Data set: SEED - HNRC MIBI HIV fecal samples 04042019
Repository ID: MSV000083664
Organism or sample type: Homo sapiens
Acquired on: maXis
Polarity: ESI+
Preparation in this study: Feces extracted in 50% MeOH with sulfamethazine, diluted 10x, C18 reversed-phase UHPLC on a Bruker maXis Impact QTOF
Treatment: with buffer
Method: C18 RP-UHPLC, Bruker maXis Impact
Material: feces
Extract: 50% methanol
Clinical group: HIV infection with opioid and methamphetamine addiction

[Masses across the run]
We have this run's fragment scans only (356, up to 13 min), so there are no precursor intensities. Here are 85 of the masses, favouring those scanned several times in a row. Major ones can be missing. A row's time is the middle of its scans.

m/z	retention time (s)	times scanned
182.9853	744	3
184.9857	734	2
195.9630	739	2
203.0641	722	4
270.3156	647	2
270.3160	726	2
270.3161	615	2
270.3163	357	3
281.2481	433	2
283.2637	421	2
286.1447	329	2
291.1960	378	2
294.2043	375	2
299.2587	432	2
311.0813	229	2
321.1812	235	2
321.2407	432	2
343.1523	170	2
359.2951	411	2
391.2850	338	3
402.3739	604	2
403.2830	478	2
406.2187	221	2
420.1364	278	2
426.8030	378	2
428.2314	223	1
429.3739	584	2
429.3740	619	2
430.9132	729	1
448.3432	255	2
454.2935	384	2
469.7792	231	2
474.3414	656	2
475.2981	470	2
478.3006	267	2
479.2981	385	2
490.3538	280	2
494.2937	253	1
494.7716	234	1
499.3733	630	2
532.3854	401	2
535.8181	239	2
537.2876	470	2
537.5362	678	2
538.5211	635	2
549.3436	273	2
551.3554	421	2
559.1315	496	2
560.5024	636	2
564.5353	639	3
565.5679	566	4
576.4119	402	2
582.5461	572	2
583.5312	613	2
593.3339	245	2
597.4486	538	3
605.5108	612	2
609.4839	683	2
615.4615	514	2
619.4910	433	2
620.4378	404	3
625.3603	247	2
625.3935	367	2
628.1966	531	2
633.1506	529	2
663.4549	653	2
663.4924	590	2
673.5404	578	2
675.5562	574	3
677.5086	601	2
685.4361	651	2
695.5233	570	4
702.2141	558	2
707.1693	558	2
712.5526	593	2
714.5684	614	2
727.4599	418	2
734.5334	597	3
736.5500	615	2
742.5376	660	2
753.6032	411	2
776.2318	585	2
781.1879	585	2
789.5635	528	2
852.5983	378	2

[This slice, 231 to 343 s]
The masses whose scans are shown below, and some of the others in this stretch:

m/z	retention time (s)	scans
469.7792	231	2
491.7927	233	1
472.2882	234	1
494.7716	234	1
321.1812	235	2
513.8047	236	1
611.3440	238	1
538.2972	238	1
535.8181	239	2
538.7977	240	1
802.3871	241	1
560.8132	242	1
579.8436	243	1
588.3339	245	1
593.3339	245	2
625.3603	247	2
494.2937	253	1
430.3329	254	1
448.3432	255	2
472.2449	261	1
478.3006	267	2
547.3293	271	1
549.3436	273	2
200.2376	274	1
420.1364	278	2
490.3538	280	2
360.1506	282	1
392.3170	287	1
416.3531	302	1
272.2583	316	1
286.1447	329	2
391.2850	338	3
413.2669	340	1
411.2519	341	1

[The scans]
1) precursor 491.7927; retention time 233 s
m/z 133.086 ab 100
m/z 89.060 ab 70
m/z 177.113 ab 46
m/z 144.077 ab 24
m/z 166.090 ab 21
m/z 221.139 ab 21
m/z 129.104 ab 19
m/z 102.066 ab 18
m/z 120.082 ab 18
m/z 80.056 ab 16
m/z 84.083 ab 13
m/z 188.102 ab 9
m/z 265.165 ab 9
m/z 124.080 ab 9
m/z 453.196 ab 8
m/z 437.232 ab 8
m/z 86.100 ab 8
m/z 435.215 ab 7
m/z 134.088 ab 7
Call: By mass alone: 144.077 C5H10N3O2+, 102.066 C3H8N3O+, 89.060 C4H9O2+. Formula: undetermined. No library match.

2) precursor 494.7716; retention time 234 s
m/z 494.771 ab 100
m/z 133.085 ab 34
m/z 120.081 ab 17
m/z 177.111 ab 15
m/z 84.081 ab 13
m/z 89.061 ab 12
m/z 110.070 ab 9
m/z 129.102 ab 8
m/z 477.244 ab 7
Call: By mass alone: 129.102 C6H13N2O+, 120.081 C8H10N+, 84.081 C5H10N+. Formula: undetermined. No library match.

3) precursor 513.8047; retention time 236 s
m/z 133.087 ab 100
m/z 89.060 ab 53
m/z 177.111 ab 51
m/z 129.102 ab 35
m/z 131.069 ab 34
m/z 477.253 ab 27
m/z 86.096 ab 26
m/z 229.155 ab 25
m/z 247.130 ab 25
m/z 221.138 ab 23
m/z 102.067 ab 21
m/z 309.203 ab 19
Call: By mass alone: 133.087 C6H13O3+, 129.102 C6H13N2O+, 89.060 C4H9O2+, 86.096 C5H12N+. Formula: undetermined. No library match.

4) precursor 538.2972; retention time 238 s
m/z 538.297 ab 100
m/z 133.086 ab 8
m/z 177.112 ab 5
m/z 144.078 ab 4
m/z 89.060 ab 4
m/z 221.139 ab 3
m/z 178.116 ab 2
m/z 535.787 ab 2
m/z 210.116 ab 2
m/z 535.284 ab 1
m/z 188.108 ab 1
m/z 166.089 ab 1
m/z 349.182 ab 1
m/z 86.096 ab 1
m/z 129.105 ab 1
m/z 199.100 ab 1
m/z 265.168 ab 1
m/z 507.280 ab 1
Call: By mass alone: 133.086 C6H13O3+, 89.060 C4H9O2+, 86.096 C5H12N+. Formula: undetermined. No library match.

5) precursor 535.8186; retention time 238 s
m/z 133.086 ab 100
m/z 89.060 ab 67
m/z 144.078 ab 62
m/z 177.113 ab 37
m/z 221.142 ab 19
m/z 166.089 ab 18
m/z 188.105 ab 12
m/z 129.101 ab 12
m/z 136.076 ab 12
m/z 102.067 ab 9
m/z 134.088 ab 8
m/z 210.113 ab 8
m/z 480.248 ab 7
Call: By mass alone: 133.086 C6H13O3+, 102.067 C3H8N3O+, 89.060 C4H9O2+. Formula: undetermined. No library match.

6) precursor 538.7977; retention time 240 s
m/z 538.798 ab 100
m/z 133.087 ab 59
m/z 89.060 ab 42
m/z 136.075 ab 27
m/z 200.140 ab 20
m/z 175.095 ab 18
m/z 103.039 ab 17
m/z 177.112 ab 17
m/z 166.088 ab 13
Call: By mass alone: 103.039 C4H7O3+, 89.060 C4H9O2+. Formula: undetermined. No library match.

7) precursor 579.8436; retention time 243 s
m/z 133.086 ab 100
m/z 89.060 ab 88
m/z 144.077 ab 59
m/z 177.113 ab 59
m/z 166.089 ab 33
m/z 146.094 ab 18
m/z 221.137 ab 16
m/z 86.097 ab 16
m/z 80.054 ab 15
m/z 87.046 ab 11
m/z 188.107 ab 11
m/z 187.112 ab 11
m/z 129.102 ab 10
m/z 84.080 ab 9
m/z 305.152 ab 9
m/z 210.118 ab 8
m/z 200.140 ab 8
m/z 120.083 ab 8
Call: By mass alone: 133.086 C6H13O3+, 89.060 C4H9O2+, 86.097 C5H12N+, 84.080 C5H10N+. Formula: undetermined. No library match.

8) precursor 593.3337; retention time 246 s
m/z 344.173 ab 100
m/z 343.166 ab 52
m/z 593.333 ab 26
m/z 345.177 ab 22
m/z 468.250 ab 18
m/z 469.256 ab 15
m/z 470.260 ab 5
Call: C33H45N4O6+; most likely C33H44N4O6 as [M+H]+. No structure assigned. Estimated probability 0.74. Likely class: Tetrapyrroles and derivatives.
Candidates for C33H44N4O6 [M+H]+, with the chance of each: CCC1=C(C)C(Cc2[nH]c(C=C3N=C(CC4NC(=O)C(C)C4CC)C(C)=C3CCC(=O)O)c(CCC(=O)O)c2C)NC1=O (in silico): 0.16 | something else: 0.84
Fragment ions: m/z 343.166 C19H23N2O4+ | m/z 344.173 C19H24N2O4+• | m/z 468.250 C26H34N3O5+ | m/z 469.256 C26H35N3O5+• | m/z 593.333 C33H45N4O6+ precursor

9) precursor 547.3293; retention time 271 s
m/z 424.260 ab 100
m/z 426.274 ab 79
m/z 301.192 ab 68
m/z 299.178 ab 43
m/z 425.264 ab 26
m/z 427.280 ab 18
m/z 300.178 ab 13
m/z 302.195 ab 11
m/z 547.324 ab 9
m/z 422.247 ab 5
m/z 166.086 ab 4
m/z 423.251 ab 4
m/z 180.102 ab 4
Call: C32H43N4O4+; most likely C32H42N4O4 as [M+H]+. No structure assigned. Estimated probability 0.73. Likely class: Tetrapyrroles and derivatives.
Fragment ions: m/z 166.086 C9H12NO2+ | m/z 300.178 C13H24N4O4+• | m/z 301.192 C18H25N2O2+ | m/z 422.247 C30H32NO+ | m/z 424.260 C25H34N3O3+ | m/z 426.274 C25H36N3O3+ | m/z 547.324 C32H43N4O4+ precursor

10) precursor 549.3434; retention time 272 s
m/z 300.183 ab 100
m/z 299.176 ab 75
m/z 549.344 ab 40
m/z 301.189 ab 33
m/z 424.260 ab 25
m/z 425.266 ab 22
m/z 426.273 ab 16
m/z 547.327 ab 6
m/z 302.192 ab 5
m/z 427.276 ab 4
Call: C32H45N4O4+; most likely C32H44N4O4 as [M+H]+. No structure assigned. Estimated probability 0.86. Likely class: Tetrapyrroles and derivatives. A better scan would help confirm this.
Fragment ions: m/z 299.176 C18H23N2O2+ | m/z 300.183 C18H24N2O2+• | m/z 424.260 C25H34N3O3+ | m/z 425.266 C25H35N3O3+• | m/z 549.344 C32H45N4O4+ precursor

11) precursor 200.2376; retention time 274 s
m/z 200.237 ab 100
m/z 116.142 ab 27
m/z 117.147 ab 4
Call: The ion is C13H30N+. A better scan would help confirm this. Estimated probability 0.98.
Fragment ions: m/z 116.142 C7H18N+ loss of C6H12 | m/z 200.237 C13H30N+ precursor

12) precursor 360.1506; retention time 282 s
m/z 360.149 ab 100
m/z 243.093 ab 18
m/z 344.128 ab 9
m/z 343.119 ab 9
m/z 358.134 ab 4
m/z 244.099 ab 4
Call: The ion is C25H18N3+. A better scan would help confirm this.

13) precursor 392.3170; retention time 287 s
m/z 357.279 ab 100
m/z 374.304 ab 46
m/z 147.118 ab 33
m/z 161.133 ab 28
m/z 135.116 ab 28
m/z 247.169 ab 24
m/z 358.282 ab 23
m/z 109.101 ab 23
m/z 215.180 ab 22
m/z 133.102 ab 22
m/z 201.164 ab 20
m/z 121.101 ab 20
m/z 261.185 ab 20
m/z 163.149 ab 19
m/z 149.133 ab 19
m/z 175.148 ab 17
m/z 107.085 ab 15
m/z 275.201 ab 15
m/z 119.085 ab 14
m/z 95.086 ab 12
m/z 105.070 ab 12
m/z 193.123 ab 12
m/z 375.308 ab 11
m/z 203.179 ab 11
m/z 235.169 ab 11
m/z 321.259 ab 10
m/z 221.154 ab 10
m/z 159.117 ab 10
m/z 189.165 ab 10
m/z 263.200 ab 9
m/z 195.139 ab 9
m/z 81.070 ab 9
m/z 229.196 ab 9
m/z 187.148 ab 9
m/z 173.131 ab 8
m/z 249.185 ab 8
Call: Tentatively CC(CCC(=O)O)C1CCC2C3C(O)CC4CC(N)CCC4(C)C3CCC12C or a related isomer (C24H41NO3, [M+H]+). Estimated probability 0.51. Likely class: Steroids and steroid derivatives.
Candidates for C24H41NO3 [M+H]+, with the chance of each: CC(CCC(=O)O)C1CCC2C3C(O)CC4CC(N)CCC4(C)C3CCC12C: 0.12 | CC(CCC(=O)O)C1CCC2C3CCC4CC(N)CCC4(C)C3CC(O)C12C: 0.08 | something else: 0.80
Fragment ions: m/z 81.070 C6H9+ | m/z 95.086 C7H11+ | m/z 105.070 C8H9+ | m/z 107.085 C8H11+ | m/z 109.101 C8H13+ | m/z 119.085 C9H11+ | m/z 121.101 C9H13+ | m/z 133.102 C10H13+ | m/z 135.116 C10H15+ | m/z 147.118 C11H15+ | m/z 149.133 C11H17+ | m/z 159.117 C12H15+ | m/z 161.133 C12H17+ | m/z 163.149 C12H19+ | m/z 175.148 C13H19+ | m/z 187.148 C14H19+ | m/z 193.123 C12H17O2+ | m/z 195.139 C12H19O2+ | m/z 201.164 C15H21+ | m/z 203.179 C15H23+ | m/z 215.180 C16H23+ | m/z 221.154 C14H21O2+ | m/z 235.169 C15H23O2+ | m/z 247.169 C16H23O2+ | m/z 249.185 C16H25O2+ | m/z 261.185 C17H25O2+ | m/z 263.200 C17H27O2+ | m/z 275.201 C18H27O2+ | m/z 321.259 C24H33+ | m/z 357.279 C24H37O2+ loss of H2O + NH3 | m/z 374.304 C24H40NO2+ loss of H2O

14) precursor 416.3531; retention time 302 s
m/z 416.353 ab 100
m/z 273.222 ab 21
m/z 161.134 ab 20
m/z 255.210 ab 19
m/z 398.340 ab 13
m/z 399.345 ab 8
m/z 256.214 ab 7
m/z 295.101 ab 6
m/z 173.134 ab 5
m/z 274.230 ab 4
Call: [M+H]+ of C27H45NO2; probably Tomatidine, CC1CCC2(NC1)OC1CC3C4CCC5CC(O)CCC5(C)C4CCC3(C)C1C2C or a near isomer. Estimated probability 0.83. Likely class: Steroids and steroid derivatives. A better scan would help confirm this.
Candidates for C27H45NO2 [M+H]+, with the chance of each: Tomatidine, CC1CCC2(NC1)OC1CC3C4CCC5CC(O)CCC5(C)C4CCC3(C)C1C2C: 0.47 | COC1CCC2C(CCC3C2CCC2(C)C3CC3OC4(CCC(C)CN4)C(C)C32)C1: 0.07 | CC1=C(CCC(C)CN)OC2CC3C4CCC5CC(O)CCC5(C)C4CCC3(C)C12: 0.04 | CC1CCC2(NC1)OC1CC3C4CCC5CCCCC5(C)C4CCC3(C)C1(O)C2C (in silico): 0.03 | something else: 0.39
Fragment ions: m/z 173.134 C13H17+ | m/z 255.210 C19H27+ | m/z 273.222 C19H29O+ | m/z 274.230 C19H30O+• | m/z 398.340 C27H44NO+ loss of H2O | m/z 416.353 C27H46NO2+ precursor

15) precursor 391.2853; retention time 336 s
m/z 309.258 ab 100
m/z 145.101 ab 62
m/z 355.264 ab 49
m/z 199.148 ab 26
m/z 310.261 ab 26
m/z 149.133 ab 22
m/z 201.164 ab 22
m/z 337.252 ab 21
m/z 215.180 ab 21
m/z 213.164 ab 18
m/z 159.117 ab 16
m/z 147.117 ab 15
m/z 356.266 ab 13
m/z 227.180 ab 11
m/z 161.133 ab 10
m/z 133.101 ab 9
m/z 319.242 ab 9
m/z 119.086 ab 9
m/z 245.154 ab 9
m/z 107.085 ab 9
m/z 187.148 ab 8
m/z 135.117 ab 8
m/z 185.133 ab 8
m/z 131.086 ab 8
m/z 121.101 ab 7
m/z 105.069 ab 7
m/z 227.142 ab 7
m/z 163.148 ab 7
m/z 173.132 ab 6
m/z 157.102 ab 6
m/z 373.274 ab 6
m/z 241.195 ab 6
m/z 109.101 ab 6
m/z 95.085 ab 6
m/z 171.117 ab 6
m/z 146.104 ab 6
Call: [M+H]+, C24H38O4, CC(CCC(=O)O)C1CCC2C3CCC4CC(O)CCC4(C)C3CC(=O)C12C, 12-Ketolithocholic acid [level 2]. Class: Lipids and lipid-like molecules > Steroids and steroid derivatives.
Fragment ions: m/z 95.085 C7H11+ | m/z 105.069 C8H9+ | m/z 107.085 C8H11+ | m/z 109.101 C8H13+ | m/z 119.086 C9H11+ | m/z 121.101 C9H13+ | m/z 131.086 C10H11+ | m/z 133.101 C10H13+ | m/z 135.117 C10H15+ | m/z 145.101 C11H13+ | m/z 147.117 C11H15+ | m/z 149.133 C11H17+ | m/z 157.102 C12H13+ | m/z 159.117 C12H15+ | m/z 161.133 C12H17+ | m/z 163.148 C12H19+ | m/z 171.117 C13H15+ | m/z 173.132 C13H17+ | m/z 185.133 C14H17+ | m/z 187.148 C14H19+ | m/z 199.148 C15H19+ | m/z 201.164 C15H21+ | m/z 213.164 C16H21+ | m/z 215.180 C16H23+ | m/z 227.180 C17H23+ | m/z 241.195 C18H25+ | m/z 245.154 C16H21O2+ | m/z 309.258 C23H33+ | m/z 319.242 C24H31+ | m/z 337.252 C24H33O+ loss of 3 H2O | m/z 355.264 C24H35O2+ loss of 2 H2O | m/z 373.274 C24H37O3+ loss of H2O

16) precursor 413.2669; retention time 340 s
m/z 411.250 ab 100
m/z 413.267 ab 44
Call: Appears at about the same time as scan 15, and the two masses fit one molecule, C24H38O4, as [M+H]+ there and [M+Na]+ here. That would make the ion C24H38NaO4+.

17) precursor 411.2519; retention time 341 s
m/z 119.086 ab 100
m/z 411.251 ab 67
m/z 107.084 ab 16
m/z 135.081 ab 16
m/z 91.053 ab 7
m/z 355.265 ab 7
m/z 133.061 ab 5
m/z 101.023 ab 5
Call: Best ion formula, uncertain: C24H36NaO4+. A better scan would help confirm this. Estimated probability 0.88.
Fragment ions: m/z 101.023 C4H5O3+ | m/z 119.086 C9H11+ | m/z 135.081 C9H11O+ | m/z 411.251 C24H36NaO4+ precursor

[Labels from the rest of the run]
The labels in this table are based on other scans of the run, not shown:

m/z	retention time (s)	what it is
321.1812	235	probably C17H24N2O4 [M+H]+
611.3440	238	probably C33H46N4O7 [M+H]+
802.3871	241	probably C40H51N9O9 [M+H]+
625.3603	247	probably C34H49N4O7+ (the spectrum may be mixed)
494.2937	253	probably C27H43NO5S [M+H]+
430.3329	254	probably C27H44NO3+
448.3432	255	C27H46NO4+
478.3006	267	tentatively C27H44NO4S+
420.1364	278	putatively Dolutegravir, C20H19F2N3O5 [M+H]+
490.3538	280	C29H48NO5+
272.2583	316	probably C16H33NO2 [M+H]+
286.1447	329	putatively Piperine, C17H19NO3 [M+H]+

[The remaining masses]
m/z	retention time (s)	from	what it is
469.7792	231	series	likely a PEG-type polymer or detergent, in a series with steps of C2H4O
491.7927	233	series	likely a PEG-type polymer or detergent, in a series with steps of C2H4O
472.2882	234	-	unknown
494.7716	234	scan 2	unknown
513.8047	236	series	likely a PEG-type polymer or detergent, in a series with steps of C2H4O
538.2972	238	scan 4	unknown
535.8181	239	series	likely a PEG-type polymer or detergent, in a series with steps of C2H4O
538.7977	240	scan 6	unknown
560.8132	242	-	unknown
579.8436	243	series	likely a PEG-type polymer or detergent, in a series with steps of C2H4O
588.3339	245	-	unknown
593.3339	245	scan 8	probably C33H44N4O6 [M+H]+
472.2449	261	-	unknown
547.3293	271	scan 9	probably C32H42N4O4 [M+H]+
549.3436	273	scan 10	probably C32H44N4O4 [M+H]+
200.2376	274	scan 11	probably C13H30N+
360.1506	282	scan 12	probably C25H18N3+
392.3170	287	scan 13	tentatively CC(CCC(=O)O)C1CCC2C3C(O)CC4CC(N)CCC4(C)C3CCC12C or an isomer, C24H41NO3 [M+H]+
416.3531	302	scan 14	likely Tomatidine or an isomer, C27H45NO2 [M+H]+
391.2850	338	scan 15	putatively 12-Ketolithocholic acid, C24H38O4 [M+H]+
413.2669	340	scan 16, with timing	probably [M+Na]+ of the molecule that gives 391.2850 (putatively 12-Ketolithocholic acid)
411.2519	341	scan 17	tentatively C24H36NaO4+

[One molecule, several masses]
- At 338 s, 2 masses probably come from one molecule, putatively 12-Ketolithocholic acid (C24H38O4): 391.2850 [M+H]+ and 413.2669 [M+Na]+.